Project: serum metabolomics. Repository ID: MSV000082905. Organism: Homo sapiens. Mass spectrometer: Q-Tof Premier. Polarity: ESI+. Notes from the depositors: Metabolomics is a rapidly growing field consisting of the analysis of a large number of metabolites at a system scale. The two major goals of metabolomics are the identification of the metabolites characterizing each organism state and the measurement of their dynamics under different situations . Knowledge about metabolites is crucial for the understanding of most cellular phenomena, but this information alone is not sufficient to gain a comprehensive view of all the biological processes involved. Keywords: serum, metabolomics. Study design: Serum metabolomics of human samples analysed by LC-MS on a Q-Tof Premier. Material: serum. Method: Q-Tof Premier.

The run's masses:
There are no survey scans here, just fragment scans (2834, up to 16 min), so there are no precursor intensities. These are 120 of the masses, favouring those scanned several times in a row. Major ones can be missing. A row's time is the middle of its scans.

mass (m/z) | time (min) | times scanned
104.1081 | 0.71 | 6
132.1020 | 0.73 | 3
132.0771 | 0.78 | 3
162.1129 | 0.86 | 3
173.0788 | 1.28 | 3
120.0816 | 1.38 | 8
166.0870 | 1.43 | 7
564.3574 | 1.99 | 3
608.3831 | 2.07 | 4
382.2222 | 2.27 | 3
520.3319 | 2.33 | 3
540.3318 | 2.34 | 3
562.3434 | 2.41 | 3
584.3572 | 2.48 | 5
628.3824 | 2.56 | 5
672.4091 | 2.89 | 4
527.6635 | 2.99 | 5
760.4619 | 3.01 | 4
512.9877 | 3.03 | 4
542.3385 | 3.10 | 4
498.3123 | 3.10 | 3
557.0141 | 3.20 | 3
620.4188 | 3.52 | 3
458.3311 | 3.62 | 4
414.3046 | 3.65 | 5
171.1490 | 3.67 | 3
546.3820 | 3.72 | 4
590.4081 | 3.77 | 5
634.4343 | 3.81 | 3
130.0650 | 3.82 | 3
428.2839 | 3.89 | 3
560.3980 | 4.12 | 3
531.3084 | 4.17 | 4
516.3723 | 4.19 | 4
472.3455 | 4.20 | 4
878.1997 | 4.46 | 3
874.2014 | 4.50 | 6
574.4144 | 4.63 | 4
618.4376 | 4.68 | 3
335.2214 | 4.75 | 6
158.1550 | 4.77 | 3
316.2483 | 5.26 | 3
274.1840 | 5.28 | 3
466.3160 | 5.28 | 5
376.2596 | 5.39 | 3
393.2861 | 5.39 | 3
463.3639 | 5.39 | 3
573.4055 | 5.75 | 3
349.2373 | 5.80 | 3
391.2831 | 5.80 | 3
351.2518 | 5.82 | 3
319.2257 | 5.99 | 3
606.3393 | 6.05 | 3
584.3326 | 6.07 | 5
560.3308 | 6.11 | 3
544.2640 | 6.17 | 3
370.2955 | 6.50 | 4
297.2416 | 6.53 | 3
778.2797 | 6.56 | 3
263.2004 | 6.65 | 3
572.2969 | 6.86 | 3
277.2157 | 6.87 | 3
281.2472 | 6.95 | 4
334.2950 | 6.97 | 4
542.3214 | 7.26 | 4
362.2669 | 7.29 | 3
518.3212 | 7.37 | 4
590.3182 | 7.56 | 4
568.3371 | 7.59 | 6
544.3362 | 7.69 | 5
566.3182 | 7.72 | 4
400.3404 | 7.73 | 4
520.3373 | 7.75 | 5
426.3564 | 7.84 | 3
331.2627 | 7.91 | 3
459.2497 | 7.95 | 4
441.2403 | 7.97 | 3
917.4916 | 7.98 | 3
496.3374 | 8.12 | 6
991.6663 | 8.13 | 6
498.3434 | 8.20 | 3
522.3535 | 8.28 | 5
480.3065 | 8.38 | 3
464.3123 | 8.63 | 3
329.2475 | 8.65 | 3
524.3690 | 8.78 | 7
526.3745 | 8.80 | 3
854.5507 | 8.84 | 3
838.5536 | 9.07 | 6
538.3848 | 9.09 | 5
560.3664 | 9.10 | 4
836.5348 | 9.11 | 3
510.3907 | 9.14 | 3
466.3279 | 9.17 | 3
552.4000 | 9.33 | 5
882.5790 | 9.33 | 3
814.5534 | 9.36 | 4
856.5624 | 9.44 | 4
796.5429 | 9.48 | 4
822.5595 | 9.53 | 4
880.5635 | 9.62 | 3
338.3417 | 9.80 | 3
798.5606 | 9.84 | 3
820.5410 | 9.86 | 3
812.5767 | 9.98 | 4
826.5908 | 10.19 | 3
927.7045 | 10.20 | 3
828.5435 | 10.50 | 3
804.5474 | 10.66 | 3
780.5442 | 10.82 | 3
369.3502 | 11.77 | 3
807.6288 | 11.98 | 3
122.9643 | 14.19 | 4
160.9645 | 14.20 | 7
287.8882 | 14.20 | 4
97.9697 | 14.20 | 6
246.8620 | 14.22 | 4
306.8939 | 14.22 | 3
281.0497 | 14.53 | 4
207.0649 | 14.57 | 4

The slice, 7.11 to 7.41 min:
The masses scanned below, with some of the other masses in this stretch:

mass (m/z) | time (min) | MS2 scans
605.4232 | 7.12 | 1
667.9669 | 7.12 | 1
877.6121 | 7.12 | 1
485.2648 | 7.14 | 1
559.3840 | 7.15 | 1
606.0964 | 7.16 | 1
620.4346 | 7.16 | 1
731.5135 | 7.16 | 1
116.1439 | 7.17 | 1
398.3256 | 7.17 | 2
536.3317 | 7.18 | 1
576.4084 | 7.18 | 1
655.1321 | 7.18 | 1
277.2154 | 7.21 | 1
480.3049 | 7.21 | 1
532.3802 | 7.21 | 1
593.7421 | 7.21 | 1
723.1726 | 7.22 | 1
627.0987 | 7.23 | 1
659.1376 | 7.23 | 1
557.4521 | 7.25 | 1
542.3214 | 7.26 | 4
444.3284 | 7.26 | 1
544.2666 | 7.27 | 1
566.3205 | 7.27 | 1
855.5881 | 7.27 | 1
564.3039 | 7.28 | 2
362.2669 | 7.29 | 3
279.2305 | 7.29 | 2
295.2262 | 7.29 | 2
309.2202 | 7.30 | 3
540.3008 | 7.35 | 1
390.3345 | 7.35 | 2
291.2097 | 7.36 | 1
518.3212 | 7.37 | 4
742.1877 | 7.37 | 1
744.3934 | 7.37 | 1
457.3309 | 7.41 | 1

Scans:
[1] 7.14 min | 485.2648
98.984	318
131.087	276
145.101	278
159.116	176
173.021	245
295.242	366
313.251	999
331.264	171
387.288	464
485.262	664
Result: Best ion formula, uncertain: C25H42O7P+.

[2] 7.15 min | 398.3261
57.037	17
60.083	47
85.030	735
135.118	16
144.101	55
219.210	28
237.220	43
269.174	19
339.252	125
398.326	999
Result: Best ion formula, uncertain: C23H44NO4+. Confidence 0.80.
Assigned peaks: m/z 398.326 C23H44NO4+ (precursor); m/z 339.252 C20H35O4+ (C3H9N lost); m/z 144.101 C7H14NO2+; m/z 85.030 C4H5O2+

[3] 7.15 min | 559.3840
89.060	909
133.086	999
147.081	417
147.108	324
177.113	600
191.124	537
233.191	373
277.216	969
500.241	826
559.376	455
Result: Best ion formula, uncertain: C30H55O9+.

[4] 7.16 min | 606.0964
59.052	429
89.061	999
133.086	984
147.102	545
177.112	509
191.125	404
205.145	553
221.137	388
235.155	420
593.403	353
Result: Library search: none. Formula: undetermined. Low-mass fragments fit 89.061 C4H9O2+. Often a marker: 89.061 (polyethylene glycol unit); isomers are possible.

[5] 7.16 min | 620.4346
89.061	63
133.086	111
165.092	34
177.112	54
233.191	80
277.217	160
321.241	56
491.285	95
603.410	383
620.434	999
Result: Tentatively Igepal CA, CC(C)(C)CC(C)(C)c1ccc(OCCOCCOCCOCCOCCOCCOCCOCCOCCO)cc1 (C32H58O10, [M+NH4]+). Confidence 0.55. Class: Benzene and substituted derivatives.
Candidates for C32H58O10 [M+NH4]+, with the chance of each: Igepal CA, CC(C)(C)CC(C)(C)c1ccc(OCCOCCOCCOCCOCCOCCOCCOCCOCCO)cc1: 0.55; CCCCCCCCc1ccc(OCCOCCOCCOCCOCCOCCOCCOCCOCCO)cc1: 0.13; other: 0.32
Assigned peaks: m/z 620.434 C32H62NO10+ (precursor); m/z 603.410 C32H59O10+ (NH3 lost); m/z 491.285 C24H43O10+; m/z 321.241 C20H33O3+; m/z 277.217 C18H29O2+; m/z 233.191 C16H25O+; m/z 177.112 C8H17O4+; m/z 165.092 C10H13O2+; m/z 133.086 C6H13O3+; m/z 89.061 C4H9O2+

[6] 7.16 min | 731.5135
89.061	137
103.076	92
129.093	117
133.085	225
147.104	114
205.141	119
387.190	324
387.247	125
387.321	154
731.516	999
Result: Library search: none. Formula: undetermined. Low-mass fragments fit 129.093 C7H13O2+, 89.061 C4H9O2+. Often a marker: 89.061 (polyethylene glycol unit); isomers are possible.

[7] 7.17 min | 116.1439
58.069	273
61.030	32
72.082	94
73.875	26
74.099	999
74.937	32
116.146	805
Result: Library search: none. Formula: undetermined. Mass differences fit C3H6 to 74.099. Low-mass fragments fit 72.082 C4H10N+.

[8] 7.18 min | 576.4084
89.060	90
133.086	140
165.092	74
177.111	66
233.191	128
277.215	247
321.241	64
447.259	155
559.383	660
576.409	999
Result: Likely Anapoe-X-114, CC(C)(C)CC(C)(C)c1ccc(OCCOCCOCCOCCOCCOCCOCCOCCO)cc1 (C30H54O9, [M+NH4]+). Confidence 0.72. Class: Benzene and substituted derivatives.
Candidates for C30H54O9 [M+NH4]+, with the chance of each: Anapoe-X-114, CC(C)(C)CC(C)(C)c1ccc(OCCOCCOCCOCCOCCOCCOCCOCCO)cc1: 0.72; CCCCCCCCc1ccc(OCCOCCOCCOCCOCCOCCOCCOCCO)cc1: 0.04; other: 0.24
Assigned peaks: m/z 576.409 C30H58NO9+ (precursor); m/z 559.383 C30H55O9+ (NH3 lost); m/z 447.259 C22H39O9+ from *c1ccc(OCCOCCOCCOCCOCCOCCOCCOCCO)cc1; m/z 233.191 C16H25O+ from *CCOc1ccc(C(C)(C)CC(C)(C)C)cc1; m/z 165.092 C10H13O2+; m/z 133.086 C6H13O3+ from *CCOCCOCCO; m/z 89.060 C4H9O2+ from *CCOCCO

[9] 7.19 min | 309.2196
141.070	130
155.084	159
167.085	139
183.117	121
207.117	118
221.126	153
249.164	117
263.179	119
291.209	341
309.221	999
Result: Best ion formula, uncertain: C22H29O+. Confidence 0.54.
Candidates for C22H28O [M+H]+, with the chance of each: CCC=Cc1ccc2c(c1)CCC1C2CCC2(C)C(=O)CCC12: 0.15; other: 0.85
Assigned peaks: m/z 309.221 C22H29O+ (precursor); m/z 263.179 C20H23+ (C2H6O lost); m/z 249.164 C19H21+ (C3H8O lost); m/z 207.117 C16H15+; m/z 183.117 C14H15+; m/z 167.085 C13H11+; m/z 141.070 C11H9+

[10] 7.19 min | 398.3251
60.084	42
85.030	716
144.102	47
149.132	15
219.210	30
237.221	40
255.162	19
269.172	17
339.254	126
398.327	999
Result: Best ion formula, uncertain: C23H44NO4+. Confidence 0.80.
Assigned peaks: m/z 398.327 C23H44NO4+ (precursor); m/z 339.254 C20H35O4+ (C3H9N lost); m/z 237.221 C16H29O+; m/z 219.210 C16H27+; m/z 144.102 C7H14NO2+; m/z 85.030 C4H5O2+

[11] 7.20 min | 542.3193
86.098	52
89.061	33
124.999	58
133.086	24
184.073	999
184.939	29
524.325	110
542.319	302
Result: Composition C28H49NO7P+; not identified further. Confidence 0.99. Class: Glycerophospholipids.
Assigned peaks: m/z 86.098 C5H12N+

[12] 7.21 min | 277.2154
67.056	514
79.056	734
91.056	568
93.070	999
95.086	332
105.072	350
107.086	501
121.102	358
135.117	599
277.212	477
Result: Composition C18H29O2+; not identified further. Confidence 1.00. Class: Fatty Acyls. Possibly formed in the source.
Assigned peaks: m/z 135.117 C10H15+; m/z 121.102 C9H13+; m/z 107.086 C8H11+; m/z 95.086 C7H11+; m/z 93.070 C7H9+; m/z 79.056 C6H7+; m/z 67.056 C5H7+

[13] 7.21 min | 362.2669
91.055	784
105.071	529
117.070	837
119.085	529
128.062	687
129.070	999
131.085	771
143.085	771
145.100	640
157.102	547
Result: Best ion formula, uncertain: C22H36NO3+. Confidence 0.82.
Assigned peaks: m/z 157.102 C12H13+; m/z 143.085 C11H11+; m/z 131.085 C10H11+; m/z 129.070 C10H9+; m/z 119.085 C9H11+; m/z 117.070 C9H9+; m/z 105.071 C8H9+; m/z 91.055 C7H7+

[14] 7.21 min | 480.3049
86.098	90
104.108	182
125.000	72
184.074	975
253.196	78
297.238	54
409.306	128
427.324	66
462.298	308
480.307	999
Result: Lipid: LPC 15:1 (C23H46NO7P, [M+H]+).
Assigned peaks: m/z 480.307 C23H47NO7P+ (precursor); m/z 462.298 C23H45NO6P+ (H2O lost); m/z 184.074 C5H15NO4P+; m/z 125.000 C2H6O4P+; m/z 104.108 C5H14NO+; m/z 86.098 C5H12N+

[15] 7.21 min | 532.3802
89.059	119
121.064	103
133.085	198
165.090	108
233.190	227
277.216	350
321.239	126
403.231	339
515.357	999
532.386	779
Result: Likely CC(C)(C)CC(C)(C)c1ccc(OCCOCCOCCOCCOCCOCCOCCO)cc1 (C28H50O8, [M+NH4]+). Confidence 0.74. Class: Benzene and substituted derivatives.
Candidates for C28H50O8 [M+NH4]+, with the chance of each: CC(C)(C)CC(C)(C)c1ccc(OCCOCCOCCOCCOCCOCCOCCO)cc1: 0.74; CCCCCC(C)(C)c1ccc(OCCOCCOCCOCCOCCOCCOCCO)cc1: 0.04; other: 0.22
Assigned peaks: m/z 532.386 C28H54NO8+ (precursor); m/z 515.357 C28H51O8+ (NH3 lost); m/z 403.231 C20H35O8+ from *c1ccc(OCCOCCOCCOCCOCCOCCOCCO)cc1; m/z 277.216 C18H29O2+ from *CCOCCOc1ccc(C(C)(C)CC(C)(C)C)cc1; m/z 233.190 C16H25O+ from *CCOc1ccc(C(C)(C)CC(C)(C)C)cc1; m/z 165.090 C10H13O2+; m/z 121.064 C8H9O+

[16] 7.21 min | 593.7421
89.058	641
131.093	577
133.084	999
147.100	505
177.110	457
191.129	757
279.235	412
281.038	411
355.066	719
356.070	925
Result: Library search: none. Formula: undetermined.

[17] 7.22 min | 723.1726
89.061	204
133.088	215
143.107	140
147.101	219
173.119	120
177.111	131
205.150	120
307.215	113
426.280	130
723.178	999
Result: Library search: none. Formula: undetermined. Low-mass fragments fit 89.061 C4H9O2+. Often a marker: 89.061 (polyethylene glycol unit); isomers are possible.

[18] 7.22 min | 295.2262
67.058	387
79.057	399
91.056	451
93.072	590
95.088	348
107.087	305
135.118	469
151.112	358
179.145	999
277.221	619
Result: Composition C18H31O3+; not identified further. A better scan would help confirm this. Much of the strong signal is not assigned to this ion.

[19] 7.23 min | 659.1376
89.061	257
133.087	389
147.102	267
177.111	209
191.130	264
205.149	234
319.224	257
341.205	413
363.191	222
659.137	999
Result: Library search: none. Formula: undetermined. Low-mass fragments fit 89.061 C4H9O2+. Often a marker: 89.061 (polyethylene glycol unit); isomers are possible.

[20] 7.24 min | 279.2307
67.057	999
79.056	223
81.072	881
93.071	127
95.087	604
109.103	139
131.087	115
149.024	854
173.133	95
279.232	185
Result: Composition C18H31O2+; not identified further. A better scan would help confirm this. Much of the strong signal is not assigned to this ion.

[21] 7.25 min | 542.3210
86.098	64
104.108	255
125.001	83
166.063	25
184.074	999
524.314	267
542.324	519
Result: Level 3: LPC 20:5 | C28H48NO7P | [M+H]+.
Assigned peaks: m/z 542.324 C28H49NO7P+ (precursor); m/z 524.314 C28H47NO6P+ (H2O lost); m/z 184.074 C5H15NO4P+; m/z 125.001 C2H6O4P+; m/z 104.108 C5H14NO+

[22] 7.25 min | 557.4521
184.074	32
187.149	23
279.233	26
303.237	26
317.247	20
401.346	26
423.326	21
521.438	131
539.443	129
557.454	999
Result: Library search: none. Formula: undetermined. Mass differences fit H2O to 539.443, 2 H2O to 521.438.

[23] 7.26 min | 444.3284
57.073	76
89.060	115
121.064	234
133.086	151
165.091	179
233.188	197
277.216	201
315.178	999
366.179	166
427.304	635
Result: Composition C24H46NO6+; not identified further. A better scan would help confirm this.

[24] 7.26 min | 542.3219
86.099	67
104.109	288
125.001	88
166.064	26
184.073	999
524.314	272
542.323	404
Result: [M+H]+ of LPC 20:5, C28H48NO7P (rule-based lipid annotation).
Assigned peaks: m/z 542.323 C28H49NO7P+ (precursor); m/z 524.314 C28H47NO6P+ (H2O lost); m/z 184.073 C5H15NO4P+; m/z 125.001 C2H6O4P+; m/z 104.109 C5H14NO+

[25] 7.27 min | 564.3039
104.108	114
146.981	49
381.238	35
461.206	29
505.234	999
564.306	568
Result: Comes out with scan 21, and the two masses fit one molecule, C28H48NO7P, as [M+H]+ there and [M+Na]+ here. A weak lead: LPC 20:5, C28H48NO7P, [M+Na]+. Confidence 0.66.
Assigned peaks: m/z 564.306 C28H48NNaO7P+ (precursor); m/z 505.234 C25H39NaO7P+ (C3H9N lost); m/z 146.981 C2H5NaO4P+; m/z 104.108 C5H14NO+

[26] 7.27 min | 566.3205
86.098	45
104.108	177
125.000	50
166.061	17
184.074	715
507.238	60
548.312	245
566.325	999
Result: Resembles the [M+H]+ spectrum of LPC 22:6 (m/z 568.3398); the precursor differs by -H2. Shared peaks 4, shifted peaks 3. Ion C30H49NO7P+, neutral C30H48NO7P. Reads as two fewer hydrogens (one more ring or double bond).
Assigned peaks: m/z 566.325 C30H49NO7P+ (precursor); m/z 548.312 C30H47NO6P+ (H2O lost); m/z 184.074 C5H15NO4P+; m/z 125.000 C2H6O4P+; m/z 104.108 C5H14NO+

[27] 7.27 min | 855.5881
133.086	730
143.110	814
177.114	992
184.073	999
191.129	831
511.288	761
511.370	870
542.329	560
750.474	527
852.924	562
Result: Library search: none. Formula: undetermined.

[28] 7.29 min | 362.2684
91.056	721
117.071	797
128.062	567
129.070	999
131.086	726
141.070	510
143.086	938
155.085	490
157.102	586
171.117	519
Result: Best ion formula, uncertain: C22H36NO3+. Confidence 0.82.
Assigned peaks: m/z 171.117 C13H15+; m/z 157.102 C12H13+; m/z 155.085 C12H11+; m/z 143.086 C11H11+; m/z 141.070 C11H9+; m/z 131.086 C10H11+; m/z 129.070 C10H9+; m/z 117.071 C9H9+; m/z 91.056 C7H7+

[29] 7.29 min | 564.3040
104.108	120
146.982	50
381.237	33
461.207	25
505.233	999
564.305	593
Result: Appears at about the same time as scan 21, and the two masses fit one molecule, C28H48NO7P, as [M+H]+ there and [M+Na]+ here. A weak lead: LPC 20:5, C28H48NO7P, [M+Na]+. Confidence 0.66.
Assigned peaks: m/z 564.305 C28H48NNaO7P+ (precursor); m/z 505.233 C25H39NaO7P+ (C3H9N lost); m/z 146.982 C2H5NaO4P+; m/z 104.108 C5H14NO+

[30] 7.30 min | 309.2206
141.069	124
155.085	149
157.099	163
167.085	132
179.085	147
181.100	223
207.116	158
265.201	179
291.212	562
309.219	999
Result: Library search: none. Formula: undetermined. Mass differences fit H2O to 291.212.

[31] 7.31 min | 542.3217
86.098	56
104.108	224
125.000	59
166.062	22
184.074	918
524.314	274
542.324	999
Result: Fragments are those of a lysophosphatidylcholine. Mass fits LPC 20:5, C28H48NO7P, as [M+H]+. Double-bond position and branching are not determined.
Assigned peaks: m/z 542.324 C28H49NO7P+ (precursor); m/z 524.314 C28H47NO6P+ (H2O lost); m/z 184.074 C5H15NO4P+; m/z 125.000 C2H6O4P+; m/z 104.108 C5H14NO+; m/z 86.098 C5H12N+

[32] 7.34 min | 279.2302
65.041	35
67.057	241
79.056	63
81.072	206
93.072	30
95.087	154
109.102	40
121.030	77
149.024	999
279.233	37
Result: Composition C18H31O2+; not identified further. A better scan would help confirm this. Much of the strong signal is not assigned to this ion.

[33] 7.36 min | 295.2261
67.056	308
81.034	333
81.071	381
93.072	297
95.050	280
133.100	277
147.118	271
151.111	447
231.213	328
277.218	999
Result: Ion C18H31O3+, likely [M+H]+ of C18H30O3; structure open. A better scan would help confirm this. Confidence 0.85.
Assigned peaks: m/z 277.218 C18H29O2+ (H2O lost); m/z 231.213 C17H27+ (CH2O2 + H2O lost); m/z 151.111 C10H15O+; m/z 147.118 C11H15+; m/z 95.050 C6H7O+; m/z 93.072 C7H9+; m/z 81.071 C6H9+; m/z 81.034 C5H5O+

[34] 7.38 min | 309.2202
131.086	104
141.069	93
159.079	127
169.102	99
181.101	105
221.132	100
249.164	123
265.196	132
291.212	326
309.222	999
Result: Best ion formula, uncertain: C22H29O+. Confidence 0.77.
Candidates for C22H28O [M+H]+, with the chance of each: CC1CC1c1ccc2c(c1)CCC1C2CCC2(C)C(=O)CCC12: 0.07; CCC=Cc1ccc2c(c1)CCC1C2CCC2(C)C(=O)CCC12: 0.05; other: 0.88
Assigned peaks: m/z 309.222 C22H29O+ (precursor); m/z 291.212 C22H27+ (H2O lost); m/z 265.196 C20H25+ (C2H4O lost); m/z 249.164 C19H21+ (C3H8O lost); m/z 221.132 C17H17+ (C5H12O lost); m/z 181.101 C14H13+; m/z 169.102 C13H13+; m/z 141.069 C11H9+; m/z 131.086 C10H11+

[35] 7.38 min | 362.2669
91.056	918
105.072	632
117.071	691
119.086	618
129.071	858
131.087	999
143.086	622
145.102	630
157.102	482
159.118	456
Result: Composition C22H36NO3+; not identified further. Confidence 0.99.
Assigned peaks: m/z 159.118 C12H15+; m/z 157.102 C12H13+; m/z 145.102 C11H13+; m/z 143.086 C11H11+; m/z 131.087 C10H11+; m/z 129.071 C10H9+; m/z 119.086 C9H11+; m/z 117.071 C9H9+; m/z 105.072 C8H9+; m/z 91.056 C7H7+

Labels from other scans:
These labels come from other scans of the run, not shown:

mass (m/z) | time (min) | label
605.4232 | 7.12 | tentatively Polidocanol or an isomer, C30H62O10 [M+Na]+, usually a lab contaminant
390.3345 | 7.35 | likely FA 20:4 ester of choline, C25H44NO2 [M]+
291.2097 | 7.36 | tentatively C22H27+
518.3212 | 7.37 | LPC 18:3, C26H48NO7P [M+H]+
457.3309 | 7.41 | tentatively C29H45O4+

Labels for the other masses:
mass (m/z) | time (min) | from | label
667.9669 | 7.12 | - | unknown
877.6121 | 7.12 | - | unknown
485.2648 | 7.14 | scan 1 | tentatively C25H42O7P+
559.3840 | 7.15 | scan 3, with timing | probably [M+H]+ of the molecule that gives 576.4084 (likely Anapoe-X-114), usually a lab contaminant
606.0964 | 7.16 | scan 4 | unknown
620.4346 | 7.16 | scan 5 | tentatively Igepal CA, C32H58O10 [M+NH4]+, usually a lab contaminant
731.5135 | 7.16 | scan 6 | unknown
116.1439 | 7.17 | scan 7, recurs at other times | unknown (perhaps background, or a peak's tail)
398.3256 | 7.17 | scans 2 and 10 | tentatively C23H44NO4+
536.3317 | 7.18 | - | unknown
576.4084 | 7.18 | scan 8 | likely Anapoe-X-114, C30H54O9 [M+NH4]+, usually a lab contaminant
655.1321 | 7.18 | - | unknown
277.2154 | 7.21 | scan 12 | C18H29O2+
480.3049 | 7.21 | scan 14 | LPC 15:1, C23H46NO7P [M+H]+
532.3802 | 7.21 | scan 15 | likely CC(C)(C)CC(C)(C)c1ccc(OCCOCCOCCOCCOCCOCCOCCO)cc1, C28H50O8 [M+NH4]+, usually a lab contaminant
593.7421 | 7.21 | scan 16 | unknown
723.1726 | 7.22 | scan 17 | unknown
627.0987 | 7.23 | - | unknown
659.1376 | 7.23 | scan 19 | unknown
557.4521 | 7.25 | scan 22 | unknown
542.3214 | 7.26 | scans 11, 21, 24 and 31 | LPC 20:5, C28H48NO7P [M+H]+
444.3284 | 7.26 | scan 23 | probably C24H46NO6+
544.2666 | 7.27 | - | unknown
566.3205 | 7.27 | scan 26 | probably C30H48NO7P [M+H]+
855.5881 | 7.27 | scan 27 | unknown
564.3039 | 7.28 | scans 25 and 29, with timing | probably [M+Na]+ of the molecule that gives 542.3214 (LPC 20:5)
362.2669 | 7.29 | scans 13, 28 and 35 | tentatively C22H36NO3+
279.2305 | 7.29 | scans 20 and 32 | probably C18H31O2+ (the spectrum may be mixed)
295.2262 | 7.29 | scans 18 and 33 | probably C18H30O3 [M+H]+
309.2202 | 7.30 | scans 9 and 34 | tentatively C22H29O+
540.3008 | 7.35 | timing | probably [M+Na]+ of the molecule that gives 518.3212 (LPC 18:3)
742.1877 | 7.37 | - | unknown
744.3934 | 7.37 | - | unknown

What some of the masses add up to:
- At 7.18 min, 2 masses probably come from one molecule, likely Anapoe-X-114 (C30H54O9), usually a lab contaminant: 576.4084 [M+NH4]+ and 559.3840 [M+H]+.
- At 7.26 min, 2 masses probably come from one molecule, LPC 20:5 (C28H48NO7P): 542.3214 [M+H]+ and 564.3039 [M+Na]+.
- At 7.37 min, 2 masses probably come from one molecule, LPC 18:3 (C26H48NO7P): 518.3212 [M+H]+ and 540.3008 [M+Na]+.